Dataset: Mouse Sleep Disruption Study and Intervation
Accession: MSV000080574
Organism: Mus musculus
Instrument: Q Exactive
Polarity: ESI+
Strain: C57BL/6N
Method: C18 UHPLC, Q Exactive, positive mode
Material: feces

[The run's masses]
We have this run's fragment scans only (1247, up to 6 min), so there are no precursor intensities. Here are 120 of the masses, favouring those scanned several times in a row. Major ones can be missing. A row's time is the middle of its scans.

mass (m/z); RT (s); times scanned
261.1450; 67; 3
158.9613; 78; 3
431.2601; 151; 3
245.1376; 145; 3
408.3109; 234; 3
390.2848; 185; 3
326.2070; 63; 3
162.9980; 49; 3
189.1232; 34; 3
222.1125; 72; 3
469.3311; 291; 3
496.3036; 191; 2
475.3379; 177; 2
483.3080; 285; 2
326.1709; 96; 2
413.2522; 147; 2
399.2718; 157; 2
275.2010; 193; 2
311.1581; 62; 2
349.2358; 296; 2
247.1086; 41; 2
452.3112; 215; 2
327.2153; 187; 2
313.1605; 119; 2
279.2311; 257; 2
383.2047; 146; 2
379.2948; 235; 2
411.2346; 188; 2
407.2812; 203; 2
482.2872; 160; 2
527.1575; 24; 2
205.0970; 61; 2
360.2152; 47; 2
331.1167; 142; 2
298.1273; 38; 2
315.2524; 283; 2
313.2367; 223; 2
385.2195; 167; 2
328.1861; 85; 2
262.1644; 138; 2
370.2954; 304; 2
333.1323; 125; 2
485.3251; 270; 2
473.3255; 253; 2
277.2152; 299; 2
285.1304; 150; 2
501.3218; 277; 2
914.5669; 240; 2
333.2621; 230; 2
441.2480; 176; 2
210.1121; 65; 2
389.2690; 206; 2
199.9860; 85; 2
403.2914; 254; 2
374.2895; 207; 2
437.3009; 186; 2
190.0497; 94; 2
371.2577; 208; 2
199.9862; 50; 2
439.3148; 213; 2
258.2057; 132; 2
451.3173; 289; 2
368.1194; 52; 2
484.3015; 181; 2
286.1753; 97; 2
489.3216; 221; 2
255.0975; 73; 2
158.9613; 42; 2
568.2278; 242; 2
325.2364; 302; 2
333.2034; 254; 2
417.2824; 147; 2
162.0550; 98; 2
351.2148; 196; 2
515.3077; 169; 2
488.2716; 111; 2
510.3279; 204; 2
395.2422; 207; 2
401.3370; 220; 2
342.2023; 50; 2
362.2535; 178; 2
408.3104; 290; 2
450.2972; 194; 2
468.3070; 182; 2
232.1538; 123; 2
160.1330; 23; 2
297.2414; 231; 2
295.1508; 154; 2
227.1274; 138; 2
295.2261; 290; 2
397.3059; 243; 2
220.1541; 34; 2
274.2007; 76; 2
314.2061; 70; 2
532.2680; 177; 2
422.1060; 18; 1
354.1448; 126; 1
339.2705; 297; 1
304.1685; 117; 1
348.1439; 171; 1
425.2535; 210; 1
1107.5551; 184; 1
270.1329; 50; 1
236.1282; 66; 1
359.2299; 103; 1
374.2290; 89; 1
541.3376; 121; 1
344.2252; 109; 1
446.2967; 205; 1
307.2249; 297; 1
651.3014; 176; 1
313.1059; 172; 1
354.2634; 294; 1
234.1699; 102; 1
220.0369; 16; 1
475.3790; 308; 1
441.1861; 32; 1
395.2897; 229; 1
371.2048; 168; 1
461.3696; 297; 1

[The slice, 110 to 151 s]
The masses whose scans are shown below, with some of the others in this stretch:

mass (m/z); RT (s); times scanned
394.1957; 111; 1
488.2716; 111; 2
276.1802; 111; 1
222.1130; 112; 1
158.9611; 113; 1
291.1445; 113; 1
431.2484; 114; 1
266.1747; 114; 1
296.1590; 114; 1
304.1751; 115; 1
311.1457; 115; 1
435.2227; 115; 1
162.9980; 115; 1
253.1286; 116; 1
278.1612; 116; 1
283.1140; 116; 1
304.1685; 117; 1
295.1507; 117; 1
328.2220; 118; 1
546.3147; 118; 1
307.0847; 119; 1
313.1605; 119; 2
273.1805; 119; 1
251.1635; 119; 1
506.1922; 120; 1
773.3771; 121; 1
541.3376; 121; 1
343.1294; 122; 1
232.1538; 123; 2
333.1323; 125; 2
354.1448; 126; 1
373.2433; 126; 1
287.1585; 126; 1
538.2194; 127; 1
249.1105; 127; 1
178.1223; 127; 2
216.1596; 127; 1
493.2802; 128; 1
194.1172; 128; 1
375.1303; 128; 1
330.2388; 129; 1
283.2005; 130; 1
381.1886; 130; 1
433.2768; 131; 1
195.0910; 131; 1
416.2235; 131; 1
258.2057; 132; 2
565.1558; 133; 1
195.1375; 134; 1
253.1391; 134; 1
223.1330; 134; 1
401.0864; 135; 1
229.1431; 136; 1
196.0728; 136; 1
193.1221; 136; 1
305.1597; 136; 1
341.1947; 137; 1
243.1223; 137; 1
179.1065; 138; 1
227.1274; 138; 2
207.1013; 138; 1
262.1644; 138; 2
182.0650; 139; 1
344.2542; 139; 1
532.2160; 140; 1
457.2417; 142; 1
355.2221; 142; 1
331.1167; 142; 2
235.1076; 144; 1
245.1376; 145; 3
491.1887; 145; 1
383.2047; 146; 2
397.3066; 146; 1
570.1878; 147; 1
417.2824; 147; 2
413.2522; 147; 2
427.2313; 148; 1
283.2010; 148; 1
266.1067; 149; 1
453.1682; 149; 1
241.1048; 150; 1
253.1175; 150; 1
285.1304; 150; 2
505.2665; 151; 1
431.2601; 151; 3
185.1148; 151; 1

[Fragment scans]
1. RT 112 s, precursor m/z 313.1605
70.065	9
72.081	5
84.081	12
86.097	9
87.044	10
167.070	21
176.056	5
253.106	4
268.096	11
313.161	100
Fragments with one fitting formula: 87.044 C4H7O2+, 86.097 C5H12N+, 84.081 C5H10N+, 72.081 C4H10N+, 70.065 C4H8N+. Often a marker: 86.097 (leucine or isoleucine immonium), 84.081 (lysine or pipecolate immonium), 70.065 (proline immonium); isomers are possible.

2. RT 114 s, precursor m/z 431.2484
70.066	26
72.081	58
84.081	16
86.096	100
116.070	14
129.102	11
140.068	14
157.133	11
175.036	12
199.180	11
[M+H]+ of C19H34N4O7; a weak lead is CCC(C)C(N)C(=O)NC(C)C(=O)NC(C(=O)NC(CCC(=O)O)C(=O)O)C(C)C or something close to it. Confidence 0.51.
Fragment ions: m/z 70.066 C4H8N+; m/z 72.081 C4H10N+; m/z 84.081 C5H10N+; m/z 86.096 C5H12N+; m/z 116.070 C5H10NO2+; m/z 129.102 C6H13N2O+; m/z 140.068 C5H8N4O+•; m/z 157.133 C8H17N2O+; m/z 175.036 C5H7N2O5+; m/z 199.180 C11H23N2O+

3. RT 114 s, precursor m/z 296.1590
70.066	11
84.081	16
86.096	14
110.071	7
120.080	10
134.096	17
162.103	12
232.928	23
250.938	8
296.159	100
The ion is C14H22N3O4+. This scan alone may not settle the call. Confidence 0.90.
Fragment ions: m/z 70.066 C4H8N+; m/z 84.081 C5H10N+; m/z 86.096 C5H12N+; m/z 110.071 C5H8N3+; m/z 120.080 C8H10N+; m/z 134.096 C9H12N+; m/z 162.103 C9H12N3+; m/z 296.159 precursor
Chance of each structure for C14H18N2O4 [M+NH4]+: 12% tyrosyl-proline, NC(Cc1ccc(O)cc1)C(=O)N1CCCC1C(=O)O; 4% prolyltyrosine, O=C(O)C(Cc1ccc(O)cc1)NC(=O)C1CCCN1; 84% something else

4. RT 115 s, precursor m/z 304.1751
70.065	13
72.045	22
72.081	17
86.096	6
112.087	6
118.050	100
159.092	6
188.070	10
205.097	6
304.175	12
Tentative composition C14H26NO6+. Confidence 0.62.
Fragment ions: m/z 70.065 C4H8N+; m/z 72.045 C3H6NO+; m/z 72.081 C4H10N+; m/z 86.096 C5H12N+; m/z 118.050 C4H8NO3+; m/z 188.070 C11H10NO2+; m/z 304.175 precursor
Chance of each structure for C14H25NO6 [M+H]+: 23% CC(C)(C)OC(=O)CN(CC(=O)O)CC(=O)OC(C)(C)C; 77% something else

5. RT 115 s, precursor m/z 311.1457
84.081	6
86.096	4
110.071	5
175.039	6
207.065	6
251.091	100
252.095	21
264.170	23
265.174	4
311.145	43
The ion is C14H24NaO6+. This ion alone may not settle the call.

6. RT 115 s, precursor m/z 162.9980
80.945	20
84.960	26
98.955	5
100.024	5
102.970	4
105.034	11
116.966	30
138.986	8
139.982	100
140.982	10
Reads as inorganic or metal-containing ion. Confidence 0.80.

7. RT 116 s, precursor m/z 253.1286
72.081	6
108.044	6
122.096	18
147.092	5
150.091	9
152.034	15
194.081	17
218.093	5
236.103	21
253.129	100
C11H17N4O3+; most likely C11H16N4O3 as [M+H]+. No structure assigned. Confidence 0.94.
Fragment ions: m/z 72.081 C4H10N+; m/z 108.044 C6H6NO+; m/z 122.096 C8H12N+; m/z 147.092 C9H11N2+; m/z 150.091 C9H12NO+; m/z 152.034 C7H6NO3+; m/z 194.081 C10H12NO3+ loss of CH5N3; m/z 218.093 C11H12N3O2+ loss of H2O + NH3; m/z 236.103 C11H14N3O3+ loss of NH3; m/z 253.129 precursor

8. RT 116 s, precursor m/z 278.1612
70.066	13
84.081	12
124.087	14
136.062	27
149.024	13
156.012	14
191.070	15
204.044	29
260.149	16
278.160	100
Fragments with one fitting formula: 84.081 C5H10N+, 70.066 C4H8N+. Often a marker: 84.081 (lysine or pipecolate immonium), 70.066 (proline immonium); isomers are possible.

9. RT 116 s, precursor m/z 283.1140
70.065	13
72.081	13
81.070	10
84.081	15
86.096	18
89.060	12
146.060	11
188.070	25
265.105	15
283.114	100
Mass differences fit H2O to 265.105. Fragments with one fitting formula: 89.060 C4H9O2+, 81.070 C6H9+, 72.081 C4H10N+, 70.065 C4H8N+. Often a marker: 89.060 (polyethylene glycol unit), 70.065 (proline immonium); isomers are possible.

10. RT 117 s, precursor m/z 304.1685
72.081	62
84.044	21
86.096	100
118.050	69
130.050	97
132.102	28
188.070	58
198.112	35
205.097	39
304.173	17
Candidate ion formulas, none certain: C13H26N3O3S+ 0.64. The first would be C13H25N3O3S as [M+H]+. Assuming C13H26N3O3S+: peaks explained: 198.112 C10H16NO3+, 132.102 C6H14NO2+, 130.050 C5H8NO3+, 118.050 C4H8NO3+, 86.096 C5H12N+, 84.044 C4H6NO+, 72.081 C4H10N+.

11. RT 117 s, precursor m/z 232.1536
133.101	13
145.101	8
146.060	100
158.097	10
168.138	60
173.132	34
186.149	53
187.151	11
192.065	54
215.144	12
The ion is C11H22NO4+. Some main peaks are unassigned, so the spectrum may be mixed.

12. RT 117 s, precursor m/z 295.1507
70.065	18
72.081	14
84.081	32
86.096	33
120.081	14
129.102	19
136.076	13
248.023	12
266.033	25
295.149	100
Fragments with one fitting formula: 86.096 C5H12N+, 84.081 C5H10N+, 72.081 C4H10N+, 70.065 C4H8N+. Often a marker: 86.096 (leucine or isoleucine immonium), 84.081 (lysine or pipecolate immonium), 70.065 (proline immonium); isomers are possible.

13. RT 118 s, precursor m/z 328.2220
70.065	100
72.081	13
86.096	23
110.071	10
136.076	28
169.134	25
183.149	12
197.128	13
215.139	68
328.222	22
C16H30N3O4+; most likely C16H29N3O4 as [M+H]+. No structure assigned. Confidence 0.98.
Fragment ions: m/z 70.065 C4H8N+; m/z 72.081 C4H10N+; m/z 86.096 C5H12N+; m/z 110.071 C5H8N3+; m/z 136.076 C8H10NO+; m/z 169.134 C9H17N2O+; m/z 183.149 C10H19N2O+; m/z 197.128 C10H17N2O2+; m/z 215.139 C10H19N2O3+; m/z 328.222 precursor
Chance of each structure for C16H29N3O4 [M+H]+: 28% Ile-Pro-Val, CCC(C)C(N)C(=O)N1CCCC1C(=O)NC(C(=O)O)C(C)C; 10% Leu-Pro-Val, CC(C)CC(N)C(=O)N1CCCC1C(=O)NC(C(=O)O)C(C)C; 3% CCC(C)C(NC(=O)C1CCCN1C(=O)C(N)C(C)C)C(=O)O; 59% something else

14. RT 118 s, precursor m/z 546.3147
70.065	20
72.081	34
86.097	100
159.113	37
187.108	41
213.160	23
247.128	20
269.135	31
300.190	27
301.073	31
C24H44N5O9+; most likely C24H43N5O9 as [M+H]+. No structure assigned. Confidence 0.93. Class: Carboxylic acids and derivatives.
Fragment ions: m/z 70.065 C4H8N+; m/z 72.081 C4H10N+; m/z 86.097 C5H12N+; m/z 159.113 C7H15N2O2+; m/z 187.108 C8H15N2O3+; m/z 213.160 C11H21N2O2+; m/z 247.128 C10H19N2O5+; m/z 269.135 C9H21N2O7+; m/z 300.190 C14H26N3O4+

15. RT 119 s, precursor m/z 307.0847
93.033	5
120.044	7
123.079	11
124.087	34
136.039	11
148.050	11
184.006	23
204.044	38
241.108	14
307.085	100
[M+H]+ of C13H14N4O3S, probably Cc1cc(C)nc(NS(=O)(=O)c2ccc(NC=O)cc2)n1. Confidence 0.73. Class: Benzene and substituted derivatives.
Fragment ions: m/z 93.033 C6H5O+; m/z 120.044 C7H6NO+ (piece *c1ccc(NC=O)cc1); m/z 123.079 C6H9N3+•; m/z 124.087 C6H10N3+ (piece *Nc1nc(C)cc(C)n1); m/z 136.039 C7H6NO2+; m/z 148.050 C7H6N3O+; m/z 184.006 C7H6NO3S+ (piece *S(=O)(=O)c1ccc(NC=O)cc1); m/z 204.044 C6H10N3O3S+; m/z 241.108 C13H13N4O+ loss of H2O2S; m/z 307.085 precursor
Chance of each structure for C13H14N4O3S [M+H]+: 73% Cc1cc(C)nc(NS(=O)(=O)c2ccc(NC=O)cc2)n1; 27% something else

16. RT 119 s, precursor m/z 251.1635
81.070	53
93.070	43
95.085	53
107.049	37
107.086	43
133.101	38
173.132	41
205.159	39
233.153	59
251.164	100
C15H23O3+; most likely C15H22O3 as [M+H]+. No structure assigned. Confidence 0.85.
Fragment ions: m/z 81.070 C6H9+; m/z 93.070 C7H9+; m/z 95.085 C7H11+; m/z 107.049 C7H7O+; m/z 107.086 C8H11+; m/z 133.101 C10H13+; m/z 173.132 C13H17+ loss of C2H6O3; m/z 205.159 C14H21O+ loss of CH2O2; m/z 233.153 C15H21O2+ loss of H2O; m/z 251.164 precursor

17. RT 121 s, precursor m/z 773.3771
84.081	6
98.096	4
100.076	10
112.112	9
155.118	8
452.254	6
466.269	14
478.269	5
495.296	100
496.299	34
Fragments with one fitting formula: 112.112 C7H14N+, 84.081 C5H10N+.

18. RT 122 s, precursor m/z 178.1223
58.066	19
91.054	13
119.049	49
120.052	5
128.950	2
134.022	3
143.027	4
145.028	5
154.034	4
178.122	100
The ion is C11H16NO+. This scan alone may not settle the call. Confidence 0.98.
Fragment ions: m/z 58.066 C3H8N+; m/z 91.054 C7H7+ loss of C4H9NO; m/z 119.049 C8H7O+ loss of C3H9N; m/z 178.122 precursor
Chance of each structure for C11H16NO [M]+: 14% (2-formylphenyl)methyl-trimethylazanium, C[N+](C)(C)Cc1ccccc1C=O; 8% trimethyl(phenacyl)azanium, C[N+](C)(C)CC(=O)c1ccccc1; 5% (3-formylphenyl)methyl-trimethylazanium, C[N+](C)(C)Cc1cccc(C=O)c1; 73% something else

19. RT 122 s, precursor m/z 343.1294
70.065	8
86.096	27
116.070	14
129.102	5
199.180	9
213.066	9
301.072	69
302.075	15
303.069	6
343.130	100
Fragments with one fitting formula: 116.070 C5H10NO2+, 86.096 C5H12N+, 70.065 C4H8N+. Often a marker: 86.096 (leucine or isoleucine immonium); isomers are possible.

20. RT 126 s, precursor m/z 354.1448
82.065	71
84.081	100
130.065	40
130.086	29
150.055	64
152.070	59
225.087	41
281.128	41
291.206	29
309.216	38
[M+H]+ of C19H19N3O4; best candidate, uncertain: Cc1ncc(CO)c(C2NC(C(=O)O)Cc3c2[nH]c2ccccc32)c1O. Confidence 0.53.
Fragment ions: m/z 82.065 C5H8N+; m/z 84.081 C5H10N+; m/z 130.065 C9H8N+; m/z 130.086 C6H12NO2+; m/z 150.055 C8H8NO2+; m/z 152.070 C8H10NO2+; m/z 225.087 C10H13N2O4+; m/z 281.128 C17H17N2O2+ loss of C2H3NO2
Chance of each structure for C19H19N3O4 [M+H]+: 53% Cc1ncc(CO)c(C2NC(C(=O)O)Cc3c2[nH]c2ccccc32)c1O; 47% something else

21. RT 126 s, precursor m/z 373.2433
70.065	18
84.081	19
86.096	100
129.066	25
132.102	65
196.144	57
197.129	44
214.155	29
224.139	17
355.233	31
C17H33N4O5+; most likely C17H32N4O5 as [M+H]+. No structure assigned. Confidence 0.98.
Fragment ions: m/z 70.065 C4H8N+; m/z 84.081 C5H10N+; m/z 86.096 C5H12N+; m/z 129.066 C5H9N2O2+; m/z 132.102 C6H14NO2+; m/z 196.144 C10H18N3O+; m/z 197.129 C10H17N2O2+; m/z 214.155 C10H20N3O2+; m/z 224.139 C11H18N3O2+; m/z 355.233 C17H31N4O4+ loss of H2O
Chance of each structure for C17H32N4O5 [M+H]+: 8% Gln-Ile-Leu, CCC(C)C(NC(=O)C(N)CCC(N)=O)C(=O)NC(CC(C)C)C(=O)O; 5% Gln-Leu-Ile, CCC(C)C(NC(=O)C(CC(C)C)NC(=O)C(N)CCC(N)=O)C(=O)O; 5% Gln-Leu-Leu, CC(C)CC(NC(=O)C(CC(C)C)NC(=O)C(N)CCC(N)=O)C(=O)O; 82% something else

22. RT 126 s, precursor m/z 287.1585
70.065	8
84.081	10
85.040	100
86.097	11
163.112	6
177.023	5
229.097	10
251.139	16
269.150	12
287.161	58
Tentative composition C13H23N2O5+. Confidence 0.72.
Fragment ions: m/z 70.065 C4H8N+; m/z 84.081 C5H10N+; m/z 85.040 C3H5N2O+; m/z 86.097 C5H12N+; m/z 163.112 C11H15O+; m/z 251.139 C13H19N2O3+ loss of 2 H2O; m/z 269.150 C13H21N2O4+ loss of H2O; m/z 287.161 precursor

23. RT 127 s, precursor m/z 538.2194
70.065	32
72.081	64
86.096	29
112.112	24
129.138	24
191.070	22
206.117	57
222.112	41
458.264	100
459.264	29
C25H36N3O8S+; most likely C25H35N3O8S as [M+H]+. No structure assigned. Confidence 0.89.
Fragment ions: m/z 70.065 C4H8N+; m/z 72.081 C4H10N+; m/z 86.096 C5H12N+; m/z 112.112 C7H14N+; m/z 129.138 C7H17N2+; m/z 191.070 C11H11O3+; m/z 206.117 C12H16NO2+; m/z 222.112 C12H16NO3+; m/z 458.264 C25H36N3O5+ loss of SO3

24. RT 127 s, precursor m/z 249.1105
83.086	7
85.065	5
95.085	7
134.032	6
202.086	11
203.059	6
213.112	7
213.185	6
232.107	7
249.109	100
Fragments with one fitting formula: 95.085 C7H11+, 83.086 C6H11+.

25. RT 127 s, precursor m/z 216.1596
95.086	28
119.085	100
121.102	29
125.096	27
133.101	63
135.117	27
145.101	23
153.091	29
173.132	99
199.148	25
Tentative composition C11H22NO3+. Confidence 0.68.
Fragment ions: m/z 95.086 C7H11+; m/z 119.085 C9H11+; m/z 125.096 C8H13O+ loss of C3H9NO2; m/z 133.101 C10H13+; m/z 135.117 C10H15+; m/z 145.101 C11H13+; m/z 153.091 C9H13O2+

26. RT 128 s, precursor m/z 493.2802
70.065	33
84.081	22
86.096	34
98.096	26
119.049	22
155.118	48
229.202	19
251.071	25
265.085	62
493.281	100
Tentative composition C28H37N4O4+. Confidence 0.50.
Fragment ions: m/z 70.065 C4H8N+; m/z 84.081 C5H10N+; m/z 86.096 C5H12N+; m/z 98.096 C6H12N+; m/z 119.049 C8H7O+; m/z 155.118 C8H15N2O+; m/z 229.202 C11H25N4O+; m/z 251.071 C16H11O3+; m/z 265.085 C17H13O3+; m/z 493.281 precursor
Chance of each structure for C28H36N4O4 [M+H]+: 21% O=C1C2c3cc(ccc3OC2c2ccc(O)cc2)C2CC(O)=NCCCN1CCCCNCCCN2; 79% something else

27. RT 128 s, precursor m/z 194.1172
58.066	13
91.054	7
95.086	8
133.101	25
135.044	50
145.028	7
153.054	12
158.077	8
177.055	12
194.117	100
C11H16NO2+; most likely C11H15NO2 as [M+H]+. No structure assigned. Confidence 0.85.
Fragment ions: m/z 58.066 C3H8N+; m/z 91.054 C7H7+; m/z 95.086 C7H11+ loss of C4H5NO2; m/z 133.101 C10H13+ loss of CH3NO2; m/z 135.044 C8H7O2+ loss of C3H9N; m/z 194.117 precursor
Chance of each structure for C11H15NO2 [M+H]+: 20% 3,4-Methylenedioxy-N-methylamphetamine (MDMA), CNC(C)Cc1ccc2c(c1)OCO2; 6% 1,3-Benzodioxolylbutanamine, CCC(N)Cc1ccc2c(c1)OCO2; 4% 2-oxa-4-azatetracyclo[6.3.1.16,10.01,5]tridecan-3-one, O=C1NC2C3CC4CC(C3)CC2(C4)O1; 70% something else

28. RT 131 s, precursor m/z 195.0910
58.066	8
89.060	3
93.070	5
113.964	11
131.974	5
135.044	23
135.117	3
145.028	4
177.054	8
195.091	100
Probably not a sample metabolite as such: calcium adduct ion, CaC7H18NONa+. Confidence 0.51.

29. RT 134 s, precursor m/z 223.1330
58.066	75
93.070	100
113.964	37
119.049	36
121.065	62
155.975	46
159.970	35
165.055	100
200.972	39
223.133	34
C13H19O3+; most likely C13H18O3 as [M+H]+. No structure assigned. Confidence 0.78.
Fragment ions: m/z 93.070 C7H9+; m/z 119.049 C8H7O+; m/z 121.065 C8H9O+; m/z 165.055 C9H9O3+ loss of C4H10; m/z 223.133 precursor

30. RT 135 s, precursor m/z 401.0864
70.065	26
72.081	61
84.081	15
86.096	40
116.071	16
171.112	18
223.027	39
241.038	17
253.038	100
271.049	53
Fragments with one fitting formula: 116.071 C5H10NO2+, 86.096 C5H12N+, 84.081 C5H10N+, 72.081 C4H10N+, 70.065 C4H8N+. Often a marker: 86.096 (leucine or isoleucine immonium), 70.065 (proline immonium); isomers are possible. Candidate ion formulas, none certain: C18H17ClF3N2O3+ 0.40.

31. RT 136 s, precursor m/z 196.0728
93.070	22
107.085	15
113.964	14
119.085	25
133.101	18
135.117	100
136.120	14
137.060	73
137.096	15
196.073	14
Tentative composition C11H11NNaO+. This ion alone may not settle the call. Some main peaks are unassigned, so the spectrum may be mixed.

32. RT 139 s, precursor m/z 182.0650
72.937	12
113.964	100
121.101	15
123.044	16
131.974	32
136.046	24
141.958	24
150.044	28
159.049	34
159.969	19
Unassigned.

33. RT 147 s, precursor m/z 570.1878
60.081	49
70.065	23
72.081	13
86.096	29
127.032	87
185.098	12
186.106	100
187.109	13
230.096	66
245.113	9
Fragments with one fitting formula: 86.096 C5H12N+, 72.081 C4H10N+, 70.065 C4H8N+, 60.081 C3H10N+. Often a marker: 86.096 (leucine or isoleucine immonium), 70.065 (proline immonium); isomers are possible.

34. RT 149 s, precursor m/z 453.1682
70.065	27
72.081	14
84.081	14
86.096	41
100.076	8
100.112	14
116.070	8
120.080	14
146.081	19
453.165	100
Fragments with one fitting formula: 146.081 C6H12NO3+, 120.080 C8H10N+, 116.070 C5H10NO2+, 100.112 C6H14N+, 86.096 C5H12N+, 84.081 C5H10N+, 72.081 C4H10N+, 70.065 C4H8N+. Often a marker: 120.080 (phenylalanine immonium), 84.081 (lysine or pipecolate immonium), 70.065 (proline immonium); isomers are possible.

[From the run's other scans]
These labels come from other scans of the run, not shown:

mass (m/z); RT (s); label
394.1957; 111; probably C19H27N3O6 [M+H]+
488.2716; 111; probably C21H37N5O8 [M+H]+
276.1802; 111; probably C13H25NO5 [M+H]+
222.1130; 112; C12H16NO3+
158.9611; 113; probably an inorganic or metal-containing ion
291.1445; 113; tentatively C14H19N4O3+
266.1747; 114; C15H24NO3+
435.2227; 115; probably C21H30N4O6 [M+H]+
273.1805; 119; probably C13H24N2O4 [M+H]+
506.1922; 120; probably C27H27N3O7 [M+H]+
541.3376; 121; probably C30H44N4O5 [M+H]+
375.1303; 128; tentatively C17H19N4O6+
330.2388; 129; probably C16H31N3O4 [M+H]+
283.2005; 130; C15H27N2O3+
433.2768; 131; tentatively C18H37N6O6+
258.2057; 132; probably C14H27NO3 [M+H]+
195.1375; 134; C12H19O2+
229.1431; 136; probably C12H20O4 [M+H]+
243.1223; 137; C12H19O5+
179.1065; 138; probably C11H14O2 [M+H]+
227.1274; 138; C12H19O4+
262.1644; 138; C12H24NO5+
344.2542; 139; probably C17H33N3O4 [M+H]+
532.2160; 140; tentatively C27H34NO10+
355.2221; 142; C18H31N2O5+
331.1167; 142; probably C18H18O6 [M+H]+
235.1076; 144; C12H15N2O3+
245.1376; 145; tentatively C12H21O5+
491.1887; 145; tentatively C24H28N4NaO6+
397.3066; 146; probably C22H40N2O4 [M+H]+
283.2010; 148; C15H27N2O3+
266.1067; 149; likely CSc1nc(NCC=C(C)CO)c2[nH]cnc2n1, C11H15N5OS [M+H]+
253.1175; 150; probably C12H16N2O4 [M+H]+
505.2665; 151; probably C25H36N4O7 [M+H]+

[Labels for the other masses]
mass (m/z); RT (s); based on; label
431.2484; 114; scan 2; tentatively CCC(C)C(N)C(=O)NC(C)C(=O)NC(C(=O)NC(CCC(=O)O)C(=O)O)C(C)C or an isomer, C19H34N4O7 [M+H]+
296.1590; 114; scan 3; probably C14H22N3O4+
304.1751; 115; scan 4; tentatively C14H26NO6+
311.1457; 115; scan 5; probably C14H24NaO6+
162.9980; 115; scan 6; probably an inorganic or metal-containing ion
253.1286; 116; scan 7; probably C11H16N4O3 [M+H]+
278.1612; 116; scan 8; unknown
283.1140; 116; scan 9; unknown
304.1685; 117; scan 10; unknown
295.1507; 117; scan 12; unknown
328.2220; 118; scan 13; probably C16H29N3O4 [M+H]+
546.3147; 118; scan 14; probably C24H43N5O9 [M+H]+
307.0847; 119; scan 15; likely Cc1cc(C)nc(NS(=O)(=O)c2ccc(NC=O)cc2)n1, C13H14N4O3S [M+H]+
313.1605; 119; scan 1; unknown
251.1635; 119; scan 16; probably C15H22O3 [M+H]+
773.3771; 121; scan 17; unknown
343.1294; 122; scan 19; unknown
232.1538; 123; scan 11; probably C11H22NO4+ (the spectrum may be mixed)
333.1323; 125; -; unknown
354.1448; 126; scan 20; tentatively Cc1ncc(CO)c(C2NC(C(=O)O)Cc3c2[nH]c2ccccc32)c1O, C19H19N3O4 [M+H]+
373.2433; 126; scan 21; probably C17H32N4O5 [M+H]+
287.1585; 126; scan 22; tentatively C13H23N2O5+
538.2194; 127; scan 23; probably C25H35N3O8S [M+H]+
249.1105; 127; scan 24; unknown
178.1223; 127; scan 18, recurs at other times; probably C11H16NO+ (perhaps background, or a peak's tail)
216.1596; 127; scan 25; tentatively C11H22NO3+
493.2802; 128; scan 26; tentatively C28H37N4O4+
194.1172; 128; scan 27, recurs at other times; probably C11H15NO2 [M+H]+ (perhaps background, or a peak's tail)
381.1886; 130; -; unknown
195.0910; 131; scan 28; probably a calcium adduct ion
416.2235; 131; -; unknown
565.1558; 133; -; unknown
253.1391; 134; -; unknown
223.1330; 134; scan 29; probably C13H18O3 [M+H]+
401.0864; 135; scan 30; unknown
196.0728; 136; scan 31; tentatively C11H11NNaO+ (the spectrum may be mixed)
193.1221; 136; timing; probably [M+H-2H2O]+ of the molecule that gives 229.1431 (C12H20O4)
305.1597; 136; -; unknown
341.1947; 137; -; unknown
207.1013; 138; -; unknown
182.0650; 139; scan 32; unknown
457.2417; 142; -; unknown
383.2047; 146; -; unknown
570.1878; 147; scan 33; unknown
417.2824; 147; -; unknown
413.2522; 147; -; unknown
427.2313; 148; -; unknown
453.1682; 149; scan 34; unknown
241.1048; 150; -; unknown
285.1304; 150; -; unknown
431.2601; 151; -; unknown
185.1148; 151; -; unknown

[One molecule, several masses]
- At 136 s, 2 masses probably come from one molecule, C12H20O4: 229.1431 [M+H]+ and 193.1221 [M+H-2H2O]+.